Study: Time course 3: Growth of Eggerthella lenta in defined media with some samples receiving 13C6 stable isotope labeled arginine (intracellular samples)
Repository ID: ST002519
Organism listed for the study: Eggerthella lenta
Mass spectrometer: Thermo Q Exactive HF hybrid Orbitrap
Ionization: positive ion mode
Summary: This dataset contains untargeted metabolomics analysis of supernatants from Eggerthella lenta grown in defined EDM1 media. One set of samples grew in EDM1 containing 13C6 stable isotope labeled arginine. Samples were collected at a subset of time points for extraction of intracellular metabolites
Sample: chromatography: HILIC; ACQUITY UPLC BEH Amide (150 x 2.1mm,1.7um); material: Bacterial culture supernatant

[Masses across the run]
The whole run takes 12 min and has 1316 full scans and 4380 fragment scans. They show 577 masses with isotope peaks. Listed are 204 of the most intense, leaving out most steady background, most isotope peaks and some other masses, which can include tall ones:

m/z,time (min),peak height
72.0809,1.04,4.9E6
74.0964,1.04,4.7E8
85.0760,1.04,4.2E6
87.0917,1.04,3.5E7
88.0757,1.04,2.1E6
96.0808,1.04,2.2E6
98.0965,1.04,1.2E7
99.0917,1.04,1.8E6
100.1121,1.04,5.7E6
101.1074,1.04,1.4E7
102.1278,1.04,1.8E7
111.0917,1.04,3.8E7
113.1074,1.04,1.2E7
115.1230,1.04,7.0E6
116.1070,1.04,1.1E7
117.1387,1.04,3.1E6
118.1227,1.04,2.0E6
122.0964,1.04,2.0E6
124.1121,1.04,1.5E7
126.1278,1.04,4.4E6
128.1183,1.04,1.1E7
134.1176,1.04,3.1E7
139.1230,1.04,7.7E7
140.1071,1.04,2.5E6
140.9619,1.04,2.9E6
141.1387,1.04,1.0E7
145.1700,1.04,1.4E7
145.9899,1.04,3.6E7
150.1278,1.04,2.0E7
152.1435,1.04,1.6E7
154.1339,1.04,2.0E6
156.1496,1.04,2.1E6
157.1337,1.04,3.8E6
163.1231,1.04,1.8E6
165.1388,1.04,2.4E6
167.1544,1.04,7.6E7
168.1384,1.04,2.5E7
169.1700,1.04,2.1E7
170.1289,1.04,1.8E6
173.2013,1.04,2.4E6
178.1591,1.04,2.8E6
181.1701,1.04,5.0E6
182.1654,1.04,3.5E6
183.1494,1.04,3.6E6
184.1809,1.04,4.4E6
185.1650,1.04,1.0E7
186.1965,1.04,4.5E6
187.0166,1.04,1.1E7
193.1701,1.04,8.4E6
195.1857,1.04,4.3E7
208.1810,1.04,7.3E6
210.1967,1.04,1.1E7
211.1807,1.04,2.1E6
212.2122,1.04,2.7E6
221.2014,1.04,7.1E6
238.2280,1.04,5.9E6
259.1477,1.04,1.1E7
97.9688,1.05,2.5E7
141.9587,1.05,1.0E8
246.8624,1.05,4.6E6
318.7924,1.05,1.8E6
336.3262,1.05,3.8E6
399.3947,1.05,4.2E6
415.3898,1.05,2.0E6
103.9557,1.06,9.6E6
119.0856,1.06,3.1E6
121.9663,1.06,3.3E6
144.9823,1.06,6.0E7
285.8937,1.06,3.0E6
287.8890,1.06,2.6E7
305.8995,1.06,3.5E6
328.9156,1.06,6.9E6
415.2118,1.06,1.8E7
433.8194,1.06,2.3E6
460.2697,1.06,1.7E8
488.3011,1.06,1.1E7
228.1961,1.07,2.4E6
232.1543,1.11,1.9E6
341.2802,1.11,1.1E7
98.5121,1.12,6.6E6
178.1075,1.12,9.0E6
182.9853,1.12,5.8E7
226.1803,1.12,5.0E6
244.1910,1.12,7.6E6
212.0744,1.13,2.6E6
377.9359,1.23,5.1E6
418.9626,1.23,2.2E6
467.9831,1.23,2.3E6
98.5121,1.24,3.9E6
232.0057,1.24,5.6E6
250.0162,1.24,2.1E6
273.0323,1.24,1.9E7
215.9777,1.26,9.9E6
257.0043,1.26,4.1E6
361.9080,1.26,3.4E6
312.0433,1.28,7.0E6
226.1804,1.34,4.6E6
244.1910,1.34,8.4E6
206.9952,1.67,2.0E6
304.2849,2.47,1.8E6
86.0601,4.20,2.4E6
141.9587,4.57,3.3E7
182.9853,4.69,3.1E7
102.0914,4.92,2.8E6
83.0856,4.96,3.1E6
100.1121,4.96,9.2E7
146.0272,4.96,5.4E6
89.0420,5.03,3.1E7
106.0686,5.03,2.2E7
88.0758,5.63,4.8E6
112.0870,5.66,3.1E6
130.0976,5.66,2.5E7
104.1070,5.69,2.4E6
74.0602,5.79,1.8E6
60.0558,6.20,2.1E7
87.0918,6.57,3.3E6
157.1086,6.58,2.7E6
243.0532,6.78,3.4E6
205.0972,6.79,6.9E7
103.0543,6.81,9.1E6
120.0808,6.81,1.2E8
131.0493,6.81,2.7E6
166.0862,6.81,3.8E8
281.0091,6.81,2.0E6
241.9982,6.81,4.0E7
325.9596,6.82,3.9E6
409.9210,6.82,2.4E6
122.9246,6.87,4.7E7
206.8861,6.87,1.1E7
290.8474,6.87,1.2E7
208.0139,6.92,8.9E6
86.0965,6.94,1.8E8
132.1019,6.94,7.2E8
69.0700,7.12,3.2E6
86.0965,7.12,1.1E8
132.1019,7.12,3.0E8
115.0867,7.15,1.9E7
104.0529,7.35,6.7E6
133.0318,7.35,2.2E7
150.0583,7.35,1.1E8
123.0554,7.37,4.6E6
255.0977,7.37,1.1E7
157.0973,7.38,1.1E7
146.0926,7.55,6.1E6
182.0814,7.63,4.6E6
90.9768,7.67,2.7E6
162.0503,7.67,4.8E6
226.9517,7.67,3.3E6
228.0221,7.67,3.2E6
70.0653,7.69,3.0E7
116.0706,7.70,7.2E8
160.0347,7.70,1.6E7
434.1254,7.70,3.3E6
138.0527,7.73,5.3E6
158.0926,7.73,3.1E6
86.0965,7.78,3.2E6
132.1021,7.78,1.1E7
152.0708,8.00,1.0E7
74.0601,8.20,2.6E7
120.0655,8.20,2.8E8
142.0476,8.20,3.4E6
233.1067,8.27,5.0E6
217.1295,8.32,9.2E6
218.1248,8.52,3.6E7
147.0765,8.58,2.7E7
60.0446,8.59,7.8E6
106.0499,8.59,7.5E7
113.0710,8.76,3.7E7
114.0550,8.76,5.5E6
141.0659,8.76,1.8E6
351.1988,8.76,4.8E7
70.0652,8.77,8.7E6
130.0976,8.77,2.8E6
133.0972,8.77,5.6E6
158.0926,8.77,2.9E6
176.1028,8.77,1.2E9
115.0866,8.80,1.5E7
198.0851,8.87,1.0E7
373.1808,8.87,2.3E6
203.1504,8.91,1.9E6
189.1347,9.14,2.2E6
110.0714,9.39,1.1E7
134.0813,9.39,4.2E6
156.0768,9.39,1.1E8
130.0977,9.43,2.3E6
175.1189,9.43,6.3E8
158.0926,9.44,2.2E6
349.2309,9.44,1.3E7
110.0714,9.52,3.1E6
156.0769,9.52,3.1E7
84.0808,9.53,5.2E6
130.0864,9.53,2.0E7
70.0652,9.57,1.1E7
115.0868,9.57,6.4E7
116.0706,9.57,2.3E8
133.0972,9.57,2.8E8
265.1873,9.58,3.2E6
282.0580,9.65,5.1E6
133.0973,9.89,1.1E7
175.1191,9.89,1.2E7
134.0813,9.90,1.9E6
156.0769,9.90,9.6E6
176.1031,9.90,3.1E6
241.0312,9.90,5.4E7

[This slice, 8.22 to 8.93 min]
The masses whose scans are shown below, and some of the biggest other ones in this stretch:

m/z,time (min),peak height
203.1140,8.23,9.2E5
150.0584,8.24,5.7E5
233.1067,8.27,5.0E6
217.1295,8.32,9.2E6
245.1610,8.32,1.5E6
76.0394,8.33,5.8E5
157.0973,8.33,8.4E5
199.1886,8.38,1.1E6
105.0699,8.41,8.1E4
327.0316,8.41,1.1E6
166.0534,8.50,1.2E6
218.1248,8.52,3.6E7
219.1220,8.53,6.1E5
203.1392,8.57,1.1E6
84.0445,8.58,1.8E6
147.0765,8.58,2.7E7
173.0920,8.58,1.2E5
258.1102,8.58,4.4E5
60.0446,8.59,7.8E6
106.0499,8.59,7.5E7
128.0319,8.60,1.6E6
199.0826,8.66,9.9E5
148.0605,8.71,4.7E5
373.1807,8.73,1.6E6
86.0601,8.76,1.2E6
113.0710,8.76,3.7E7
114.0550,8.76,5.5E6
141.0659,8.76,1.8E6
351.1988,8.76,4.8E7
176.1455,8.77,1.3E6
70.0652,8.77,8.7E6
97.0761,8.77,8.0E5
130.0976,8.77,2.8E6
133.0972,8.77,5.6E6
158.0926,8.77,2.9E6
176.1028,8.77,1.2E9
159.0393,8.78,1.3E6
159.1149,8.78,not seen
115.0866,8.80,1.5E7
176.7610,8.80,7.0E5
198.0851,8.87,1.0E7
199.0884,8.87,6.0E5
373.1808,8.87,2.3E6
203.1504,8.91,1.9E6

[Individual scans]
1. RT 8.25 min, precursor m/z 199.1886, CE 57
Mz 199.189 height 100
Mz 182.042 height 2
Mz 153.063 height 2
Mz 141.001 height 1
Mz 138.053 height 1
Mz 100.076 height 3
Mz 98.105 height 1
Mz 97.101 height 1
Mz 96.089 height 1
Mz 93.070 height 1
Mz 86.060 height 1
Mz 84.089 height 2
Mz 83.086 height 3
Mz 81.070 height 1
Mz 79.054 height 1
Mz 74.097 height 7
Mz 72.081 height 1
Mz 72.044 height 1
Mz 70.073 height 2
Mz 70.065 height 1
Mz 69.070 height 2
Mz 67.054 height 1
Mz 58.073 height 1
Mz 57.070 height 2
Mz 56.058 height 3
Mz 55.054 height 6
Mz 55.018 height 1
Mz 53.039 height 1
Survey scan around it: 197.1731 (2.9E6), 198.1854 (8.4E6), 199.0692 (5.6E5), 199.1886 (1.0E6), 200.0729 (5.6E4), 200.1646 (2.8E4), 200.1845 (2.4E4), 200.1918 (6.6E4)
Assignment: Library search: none. No formula scored well. Low-mass fragments fit 74.097 C4H12N+.

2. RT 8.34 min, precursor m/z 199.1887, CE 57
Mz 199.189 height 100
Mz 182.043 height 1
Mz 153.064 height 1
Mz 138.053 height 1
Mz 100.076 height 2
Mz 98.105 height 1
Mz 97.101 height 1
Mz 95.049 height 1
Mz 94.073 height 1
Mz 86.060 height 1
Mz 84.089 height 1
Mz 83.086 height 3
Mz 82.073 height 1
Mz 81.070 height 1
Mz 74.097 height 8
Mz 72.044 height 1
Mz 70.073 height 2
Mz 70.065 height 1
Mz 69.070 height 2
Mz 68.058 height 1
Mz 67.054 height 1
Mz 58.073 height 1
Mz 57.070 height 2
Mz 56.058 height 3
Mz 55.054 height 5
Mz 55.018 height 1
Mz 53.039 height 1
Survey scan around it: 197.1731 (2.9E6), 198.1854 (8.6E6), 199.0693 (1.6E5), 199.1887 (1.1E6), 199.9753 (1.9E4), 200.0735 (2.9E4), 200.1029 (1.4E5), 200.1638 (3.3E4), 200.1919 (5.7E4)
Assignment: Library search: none. No formula scored well. Low-mass fragments fit 74.097 C4H12N+.

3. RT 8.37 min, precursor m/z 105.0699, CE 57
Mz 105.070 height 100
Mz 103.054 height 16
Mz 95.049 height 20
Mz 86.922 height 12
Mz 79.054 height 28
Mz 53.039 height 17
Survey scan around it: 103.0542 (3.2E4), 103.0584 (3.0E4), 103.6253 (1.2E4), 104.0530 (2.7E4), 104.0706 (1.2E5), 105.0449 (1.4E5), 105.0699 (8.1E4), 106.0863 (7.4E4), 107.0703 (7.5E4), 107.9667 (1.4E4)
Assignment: The ion is C8H9+. The spectrum may be mixed.

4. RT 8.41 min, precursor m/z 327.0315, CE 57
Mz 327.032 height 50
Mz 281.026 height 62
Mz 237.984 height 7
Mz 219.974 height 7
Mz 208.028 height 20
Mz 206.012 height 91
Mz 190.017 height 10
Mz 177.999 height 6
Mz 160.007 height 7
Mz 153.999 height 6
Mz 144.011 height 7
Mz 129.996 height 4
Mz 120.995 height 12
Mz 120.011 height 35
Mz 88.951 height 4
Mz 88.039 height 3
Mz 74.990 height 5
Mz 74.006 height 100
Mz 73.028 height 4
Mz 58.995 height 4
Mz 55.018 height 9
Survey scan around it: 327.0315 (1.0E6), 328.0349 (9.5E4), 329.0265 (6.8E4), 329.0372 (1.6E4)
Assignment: Ion C9H15N2O7S2+, likely [M+H]+ of C9H14N2O7S2; structure open. Likely class: Carboxylic acids and derivatives.
Chance of each structure for C9H14N2O7S2 [M+H]+: NC(CSSCC(NC(=O)CC(=O)O)C(=O)O)C(=O)O (in silico) (0.08) | NC(CSSCC(N)C(=O)OCC(=O)C(=O)O)C(=O)O (in silico) (0.07) | other (0.85)
Peaks: m/z 327.032 precursor | m/z 281.026 C8H13N2O5S2+ loss of CH2O2 | m/z 237.984 C6H8NO5S2+ loss of C3H7NO2 | m/z 219.974 C6H6NO4S2+ | m/z 208.028 C6H10NO5S+ | m/z 206.012 C6H8NO5S+ | m/z 190.017 C6H8NO4S+ | m/z 160.007 C5H6NO3S+ | m/z 144.011 C5H6NO2S+ | m/z 120.995 C3H5O3S+ | m/z 120.011 C3H6NO2S+ | m/z 88.951 C2HS2+ | m/z 74.990 C2H3OS+ | m/z 74.006 C2H4NS+ | m/z 58.995 C2H3S+ | m/z 55.018 C3H3O+

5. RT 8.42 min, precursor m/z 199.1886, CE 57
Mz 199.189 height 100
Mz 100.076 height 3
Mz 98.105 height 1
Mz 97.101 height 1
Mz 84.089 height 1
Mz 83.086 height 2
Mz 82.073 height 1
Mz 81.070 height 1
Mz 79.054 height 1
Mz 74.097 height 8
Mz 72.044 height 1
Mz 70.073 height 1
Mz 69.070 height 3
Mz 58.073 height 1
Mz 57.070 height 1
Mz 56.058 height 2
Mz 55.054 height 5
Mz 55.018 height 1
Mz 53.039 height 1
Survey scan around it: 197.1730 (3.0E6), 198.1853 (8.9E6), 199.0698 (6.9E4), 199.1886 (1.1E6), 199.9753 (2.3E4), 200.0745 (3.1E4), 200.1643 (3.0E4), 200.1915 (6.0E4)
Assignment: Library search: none. No formula scored well. Low-mass fragments fit 74.097 C4H12N+.

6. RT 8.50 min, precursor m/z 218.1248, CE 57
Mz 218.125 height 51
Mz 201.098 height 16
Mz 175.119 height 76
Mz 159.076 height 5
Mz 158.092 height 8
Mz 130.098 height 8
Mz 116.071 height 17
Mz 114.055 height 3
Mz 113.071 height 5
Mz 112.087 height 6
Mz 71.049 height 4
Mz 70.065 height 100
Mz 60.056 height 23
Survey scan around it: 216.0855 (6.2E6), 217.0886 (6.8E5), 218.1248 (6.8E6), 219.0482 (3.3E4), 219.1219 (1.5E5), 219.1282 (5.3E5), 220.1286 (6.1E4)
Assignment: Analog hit: Valylarginine | CC(C)C(N)C(=O)NC(CCCN=C(N)N)C(=O)O | [M+H]+ | delta -56.0626 | -C4H8. Ion C7H16N5O3+, neutral C7H15N5O3. Treat the relationship as a lead only.
Peaks: m/z 218.125 precursor | m/z 201.098 C7H13N4O3+ loss of NH3 | m/z 175.119 C6H15N4O2+ loss of HNCO | m/z 159.076 C6H11N2O3+ loss of CH5N3 | m/z 158.092 C6H12N3O2+ loss of CH4N2O | m/z 130.098 C5H12N3O+ loss of C2H4N2O2 | m/z 116.071 C5H10NO2+ | m/z 113.071 C5H9N2O+ | m/z 112.087 C5H10N3+ | m/z 70.065 C4H8N+

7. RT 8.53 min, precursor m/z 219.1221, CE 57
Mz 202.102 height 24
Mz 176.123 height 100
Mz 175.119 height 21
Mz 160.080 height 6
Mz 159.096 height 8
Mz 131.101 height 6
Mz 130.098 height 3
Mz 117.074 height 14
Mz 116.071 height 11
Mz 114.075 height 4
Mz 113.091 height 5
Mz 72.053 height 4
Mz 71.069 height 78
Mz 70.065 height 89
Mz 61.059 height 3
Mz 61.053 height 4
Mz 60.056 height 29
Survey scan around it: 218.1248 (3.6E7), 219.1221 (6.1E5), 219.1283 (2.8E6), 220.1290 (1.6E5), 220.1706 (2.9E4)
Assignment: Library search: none. No formula scored well. Low-mass fragments fit 70.065 C4H8N+. The spectrum may be mixed.

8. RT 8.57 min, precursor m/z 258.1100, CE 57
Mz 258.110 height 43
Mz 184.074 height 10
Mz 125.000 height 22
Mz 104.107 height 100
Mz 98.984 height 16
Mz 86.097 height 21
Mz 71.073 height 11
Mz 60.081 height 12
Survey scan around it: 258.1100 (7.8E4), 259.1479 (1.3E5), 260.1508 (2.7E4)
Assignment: Neutral formula C8H20NO6P ([M+H]+); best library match Glycero-3-phosphocholine, SMILES C[N+](C)(C)CCOP(=O)([O-])OCC(O)CO.
Peaks: m/z 258.110 precursor | m/z 184.074 C5H15NO4P+ loss of C3H6O2 | m/z 125.000 C2H6O4P+ | m/z 104.107 C5H14NO+ | m/z 98.984 H4O4P+ | m/z 86.097 C5H12N+ | m/z 60.081 C3H10N+

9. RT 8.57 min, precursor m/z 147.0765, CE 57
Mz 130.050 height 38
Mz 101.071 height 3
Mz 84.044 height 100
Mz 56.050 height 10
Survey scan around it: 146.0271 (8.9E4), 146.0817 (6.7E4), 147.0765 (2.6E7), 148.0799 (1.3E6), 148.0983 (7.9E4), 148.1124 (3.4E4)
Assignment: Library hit: Glutamine; C5H10N2O3; [M+H]+; OC(=O)C(N)CCC(=N)O. Isomers are not excluded.
Peaks: m/z 130.050 C5H8NO3+ loss of NH3 | m/z 101.071 C4H9N2O+ loss of CH2O2 | m/z 84.044 C4H6NO+ loss of CH5NO2 | m/z 56.050 C3H6N+ loss of C2H5NO3

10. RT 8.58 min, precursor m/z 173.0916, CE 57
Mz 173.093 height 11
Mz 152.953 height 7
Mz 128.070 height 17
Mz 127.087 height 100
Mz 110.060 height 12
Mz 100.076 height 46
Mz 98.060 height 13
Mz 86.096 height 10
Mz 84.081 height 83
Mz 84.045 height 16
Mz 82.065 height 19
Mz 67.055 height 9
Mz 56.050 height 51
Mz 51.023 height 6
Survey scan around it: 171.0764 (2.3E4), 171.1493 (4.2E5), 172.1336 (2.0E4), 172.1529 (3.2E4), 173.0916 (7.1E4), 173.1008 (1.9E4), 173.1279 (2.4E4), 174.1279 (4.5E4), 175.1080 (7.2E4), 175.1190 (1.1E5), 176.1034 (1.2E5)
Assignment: The ion is C7H13N2O3+. Likely class: Carboxylic acids and derivatives.
Peaks: m/z 173.093 precursor | m/z 128.070 C6H10NO2+ loss of CH3NO | m/z 127.087 C6H11N2O+ loss of CH2O2 | m/z 110.060 C6H8NO+ loss of CH5NO2 | m/z 100.076 C5H10NO+ loss of C2H3NO2 | m/z 98.060 C5H8NO+ loss of C2H5NO2 | m/z 86.096 C5H12N+ loss of C2HNO3 | m/z 84.081 C5H10N+ loss of C2H3NO3 | m/z 84.045 C4H6NO+ loss of C3H7NO2 | m/z 82.065 C5H8N+ loss of C2H5NO3 | m/z 67.055 C5H7+ | m/z 56.050 C3H6N+ | m/z 51.023 C4H3+

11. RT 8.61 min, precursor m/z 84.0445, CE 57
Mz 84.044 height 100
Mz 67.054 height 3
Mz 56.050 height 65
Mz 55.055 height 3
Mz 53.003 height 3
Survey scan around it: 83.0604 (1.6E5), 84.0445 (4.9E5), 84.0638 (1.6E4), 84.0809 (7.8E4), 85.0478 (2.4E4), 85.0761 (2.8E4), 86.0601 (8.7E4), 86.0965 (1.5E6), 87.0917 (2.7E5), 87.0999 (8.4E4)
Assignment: Comes out with scan 9, which has this ion among its fragments, so it may be a piece broken off in the ion source. Without that clue: The ion is C4H6NO+. May be an in-source fragment.
Peaks: m/z 84.044 precursor | m/z 56.050 C3H6N+ loss of CO | m/z 53.003 C3HO+ loss of CH5N

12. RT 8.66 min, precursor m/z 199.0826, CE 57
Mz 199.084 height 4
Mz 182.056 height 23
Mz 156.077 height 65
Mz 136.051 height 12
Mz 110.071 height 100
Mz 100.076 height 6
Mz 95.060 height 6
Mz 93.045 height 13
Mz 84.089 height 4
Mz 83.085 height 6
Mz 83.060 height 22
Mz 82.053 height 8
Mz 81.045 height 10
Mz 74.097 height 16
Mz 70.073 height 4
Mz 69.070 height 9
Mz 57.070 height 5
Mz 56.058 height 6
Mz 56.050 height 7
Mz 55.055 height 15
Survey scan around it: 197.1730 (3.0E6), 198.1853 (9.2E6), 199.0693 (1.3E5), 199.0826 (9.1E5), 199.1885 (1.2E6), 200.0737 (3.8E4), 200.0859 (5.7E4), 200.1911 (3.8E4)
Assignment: Tentatively 2-(carbamoylamino)-3-(1H-imidazol-5-yl)propanoic acid, NC(=O)NC(Cc1cnc[nH]1)C(=O)O (C7H10N4O3, [M+H]+). Likely class: Carboxylic acids and derivatives. The spectrum may be mixed.
Chance of each structure for C7H10N4O3 [M+H]+: 2-(carbamoylamino)-3-(1H-imidazol-5-yl)propanoic acid, NC(=O)NC(Cc1cnc[nH]1)C(=O)O (0.66) | other (0.34)
Peaks: m/z 199.084 precursor | m/z 182.056 C7H8N3O3+ loss of NH3 | m/z 156.077 C6H10N3O2+ loss of HNCO | m/z 136.051 C6H6N3O+ loss of CH5NO2 | m/z 110.071 C5H8N3+ loss of C2H3NO3 | m/z 100.076 C5H10NO+ loss of C2HN3O2 | m/z 95.060 C5H7N2+ | m/z 93.045 C5H5N2+ | m/z 83.060 C4H7N2+ | m/z 81.045 C4H5N2+ | m/z 69.070 C5H9+ | m/z 57.070 C4H9+ | m/z 56.050 C3H6N+ | m/z 55.055 C4H7+

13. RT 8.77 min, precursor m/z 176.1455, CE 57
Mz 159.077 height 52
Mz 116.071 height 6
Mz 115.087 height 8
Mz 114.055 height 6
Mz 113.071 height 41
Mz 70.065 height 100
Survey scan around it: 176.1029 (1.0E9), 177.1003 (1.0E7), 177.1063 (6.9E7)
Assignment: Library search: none. No formula scored well. Low-mass fragments fit 70.065 C4H8N+. The spectrum may be mixed.

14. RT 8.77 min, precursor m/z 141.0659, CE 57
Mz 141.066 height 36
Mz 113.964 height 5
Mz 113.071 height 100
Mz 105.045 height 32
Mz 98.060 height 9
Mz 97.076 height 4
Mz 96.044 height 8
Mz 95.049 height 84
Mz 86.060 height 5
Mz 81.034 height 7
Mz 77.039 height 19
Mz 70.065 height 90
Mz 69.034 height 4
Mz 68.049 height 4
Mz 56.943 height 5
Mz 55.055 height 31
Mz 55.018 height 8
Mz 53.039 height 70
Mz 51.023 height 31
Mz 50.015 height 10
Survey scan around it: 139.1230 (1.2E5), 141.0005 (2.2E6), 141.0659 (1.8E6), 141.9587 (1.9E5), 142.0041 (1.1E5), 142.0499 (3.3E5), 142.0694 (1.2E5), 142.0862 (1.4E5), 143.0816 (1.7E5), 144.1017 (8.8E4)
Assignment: Ion C6H9N2O2+, likely [M+H]+ of C6H8N2O2; structure open. The spectrum may be mixed.
Peaks: m/z 141.066 precursor | m/z 113.071 C5H9N2O+ loss of CO | m/z 105.045 C6H5N2+ loss of 2 H2O | m/z 98.060 C5H8NO+ loss of HNCO | m/z 97.076 C5H9N2+ loss of CO2 | m/z 96.044 C5H6NO+ loss of CH3NO | m/z 86.060 C4H8NO+ loss of C2HNO | m/z 81.034 C5H5O+ loss of CH4N2O | m/z 70.065 C4H8N+ loss of C2HNO2 | m/z 69.034 C4H5O+ loss of C2H4N2O | m/z 55.055 C4H7+ loss of C2H2N2O2 | m/z 55.018 C3H3O+ loss of C3H6N2O | m/z 53.039 C4H5+ loss of C2H4N2O2 | m/z 51.023 C4H3+ loss of C2H6N2O2

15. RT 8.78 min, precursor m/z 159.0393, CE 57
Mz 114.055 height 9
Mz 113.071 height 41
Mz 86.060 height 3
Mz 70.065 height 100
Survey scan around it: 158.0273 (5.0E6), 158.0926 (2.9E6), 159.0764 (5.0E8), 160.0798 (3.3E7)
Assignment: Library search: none. No formula scored well. The spectrum may be mixed.

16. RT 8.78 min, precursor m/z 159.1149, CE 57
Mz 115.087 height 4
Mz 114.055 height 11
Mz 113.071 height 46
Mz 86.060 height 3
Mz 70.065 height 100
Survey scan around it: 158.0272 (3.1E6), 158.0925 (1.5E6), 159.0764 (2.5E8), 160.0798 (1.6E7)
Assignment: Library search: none. No formula scored well.

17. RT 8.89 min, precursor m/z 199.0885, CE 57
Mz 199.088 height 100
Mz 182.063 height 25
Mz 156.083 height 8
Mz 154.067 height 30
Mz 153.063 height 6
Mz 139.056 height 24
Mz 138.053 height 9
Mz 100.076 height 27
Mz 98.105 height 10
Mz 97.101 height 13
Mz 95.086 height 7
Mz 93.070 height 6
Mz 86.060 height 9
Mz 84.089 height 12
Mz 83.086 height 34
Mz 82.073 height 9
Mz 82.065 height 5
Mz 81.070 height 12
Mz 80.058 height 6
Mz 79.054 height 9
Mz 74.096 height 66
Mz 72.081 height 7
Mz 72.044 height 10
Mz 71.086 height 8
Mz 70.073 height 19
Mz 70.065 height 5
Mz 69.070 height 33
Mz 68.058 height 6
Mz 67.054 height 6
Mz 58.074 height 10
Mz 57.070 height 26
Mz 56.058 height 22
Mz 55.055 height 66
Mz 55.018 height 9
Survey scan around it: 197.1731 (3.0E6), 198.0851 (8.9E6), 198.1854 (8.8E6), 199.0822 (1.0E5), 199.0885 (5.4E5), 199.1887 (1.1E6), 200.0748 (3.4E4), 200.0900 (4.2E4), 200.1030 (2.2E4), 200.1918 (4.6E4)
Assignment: Likely Citrulline, NC(=O)NCCCC(N)C(=O)O (C6H13N3O3, [M+Na]+). The selected precursor is its M+1 isotope peak. The spectrum may be mixed.

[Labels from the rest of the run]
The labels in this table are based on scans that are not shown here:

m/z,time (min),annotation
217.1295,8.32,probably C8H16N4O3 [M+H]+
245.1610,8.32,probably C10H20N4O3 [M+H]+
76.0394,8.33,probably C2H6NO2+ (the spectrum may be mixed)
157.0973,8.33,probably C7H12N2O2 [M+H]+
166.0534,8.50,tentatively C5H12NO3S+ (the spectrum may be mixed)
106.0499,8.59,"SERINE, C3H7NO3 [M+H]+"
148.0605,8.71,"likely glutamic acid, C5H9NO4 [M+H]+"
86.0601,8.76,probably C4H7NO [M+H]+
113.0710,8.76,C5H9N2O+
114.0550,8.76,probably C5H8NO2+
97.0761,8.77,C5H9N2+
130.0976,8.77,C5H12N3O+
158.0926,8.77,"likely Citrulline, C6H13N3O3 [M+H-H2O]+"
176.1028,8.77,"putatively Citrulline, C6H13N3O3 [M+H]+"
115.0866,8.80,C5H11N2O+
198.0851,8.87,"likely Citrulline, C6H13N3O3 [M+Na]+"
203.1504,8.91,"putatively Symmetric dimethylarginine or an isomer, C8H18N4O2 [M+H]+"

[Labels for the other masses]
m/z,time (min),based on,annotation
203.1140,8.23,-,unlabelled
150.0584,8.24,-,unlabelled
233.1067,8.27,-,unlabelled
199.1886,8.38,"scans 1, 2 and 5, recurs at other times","unlabelled (perhaps background, or a peak's tail)"
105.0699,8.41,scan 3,probably C8H9+ (the spectrum may be mixed)
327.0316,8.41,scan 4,probably C9H14N2O7S2 [M+H]+
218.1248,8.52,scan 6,probably C7H15N5O3 [M+H]+
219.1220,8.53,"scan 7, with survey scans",probably an isotope peak of 218.1248
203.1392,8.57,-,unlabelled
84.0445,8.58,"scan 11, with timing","C4H6NO+, probably an in-source fragment of the molecule that gives 147.0765 (putatively Glutamine)"
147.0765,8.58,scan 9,"putatively Glutamine, C5H10N2O3 [M+H]+"
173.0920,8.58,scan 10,C7H13N2O3+
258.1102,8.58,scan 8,"putatively Glycero-3-phosphocholine, C8H20NO6P [M+H]+"
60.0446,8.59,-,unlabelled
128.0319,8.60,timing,probably [M+Na]+ of the molecule that gives 106.0499 (SERINE)
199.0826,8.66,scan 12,"tentatively 2-(carbamoylamino)-3-(1H-imidazol-5-yl)propanoic acid, C7H10N4O3 [M+H]+ (the spectrum may be mixed)"
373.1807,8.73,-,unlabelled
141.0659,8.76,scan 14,probably C6H8N2O2 [M+H]+ (the spectrum may be mixed)
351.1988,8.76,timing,probably [2M+H]+ of the molecule that gives 176.1028 (putatively Citrulline)
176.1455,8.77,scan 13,unlabelled
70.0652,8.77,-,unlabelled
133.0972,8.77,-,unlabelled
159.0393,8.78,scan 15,unlabelled
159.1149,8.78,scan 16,unlabelled
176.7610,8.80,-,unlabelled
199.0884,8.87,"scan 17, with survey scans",probably an isotope peak of 198.0851
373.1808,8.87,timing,probably [2M+Na]+ of the molecule that gives 198.0851 (likely Citrulline)

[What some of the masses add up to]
- At 8.58 min, 2 masses probably come from one molecule, putatively Glutamine (C5H10N2O3): 147.0765 [M+H]+ and 84.0445 fragment.
- At 8.59 min, 2 masses probably come from one molecule, SERINE (C3H7NO3): 106.0499 [M+H]+ and 128.0319 [M+Na]+.
- At 8.77 min, 2 masses probably come from one molecule, putatively Citrulline (C6H13N3O3): 176.1028 [M+H]+ and 351.1988 [2M+H]+.
- At 8.87 min, 2 masses probably come from one molecule, likely Citrulline (C6H13N3O3): 198.0851 [M+Na]+ and 373.1808 [2M+Na]+.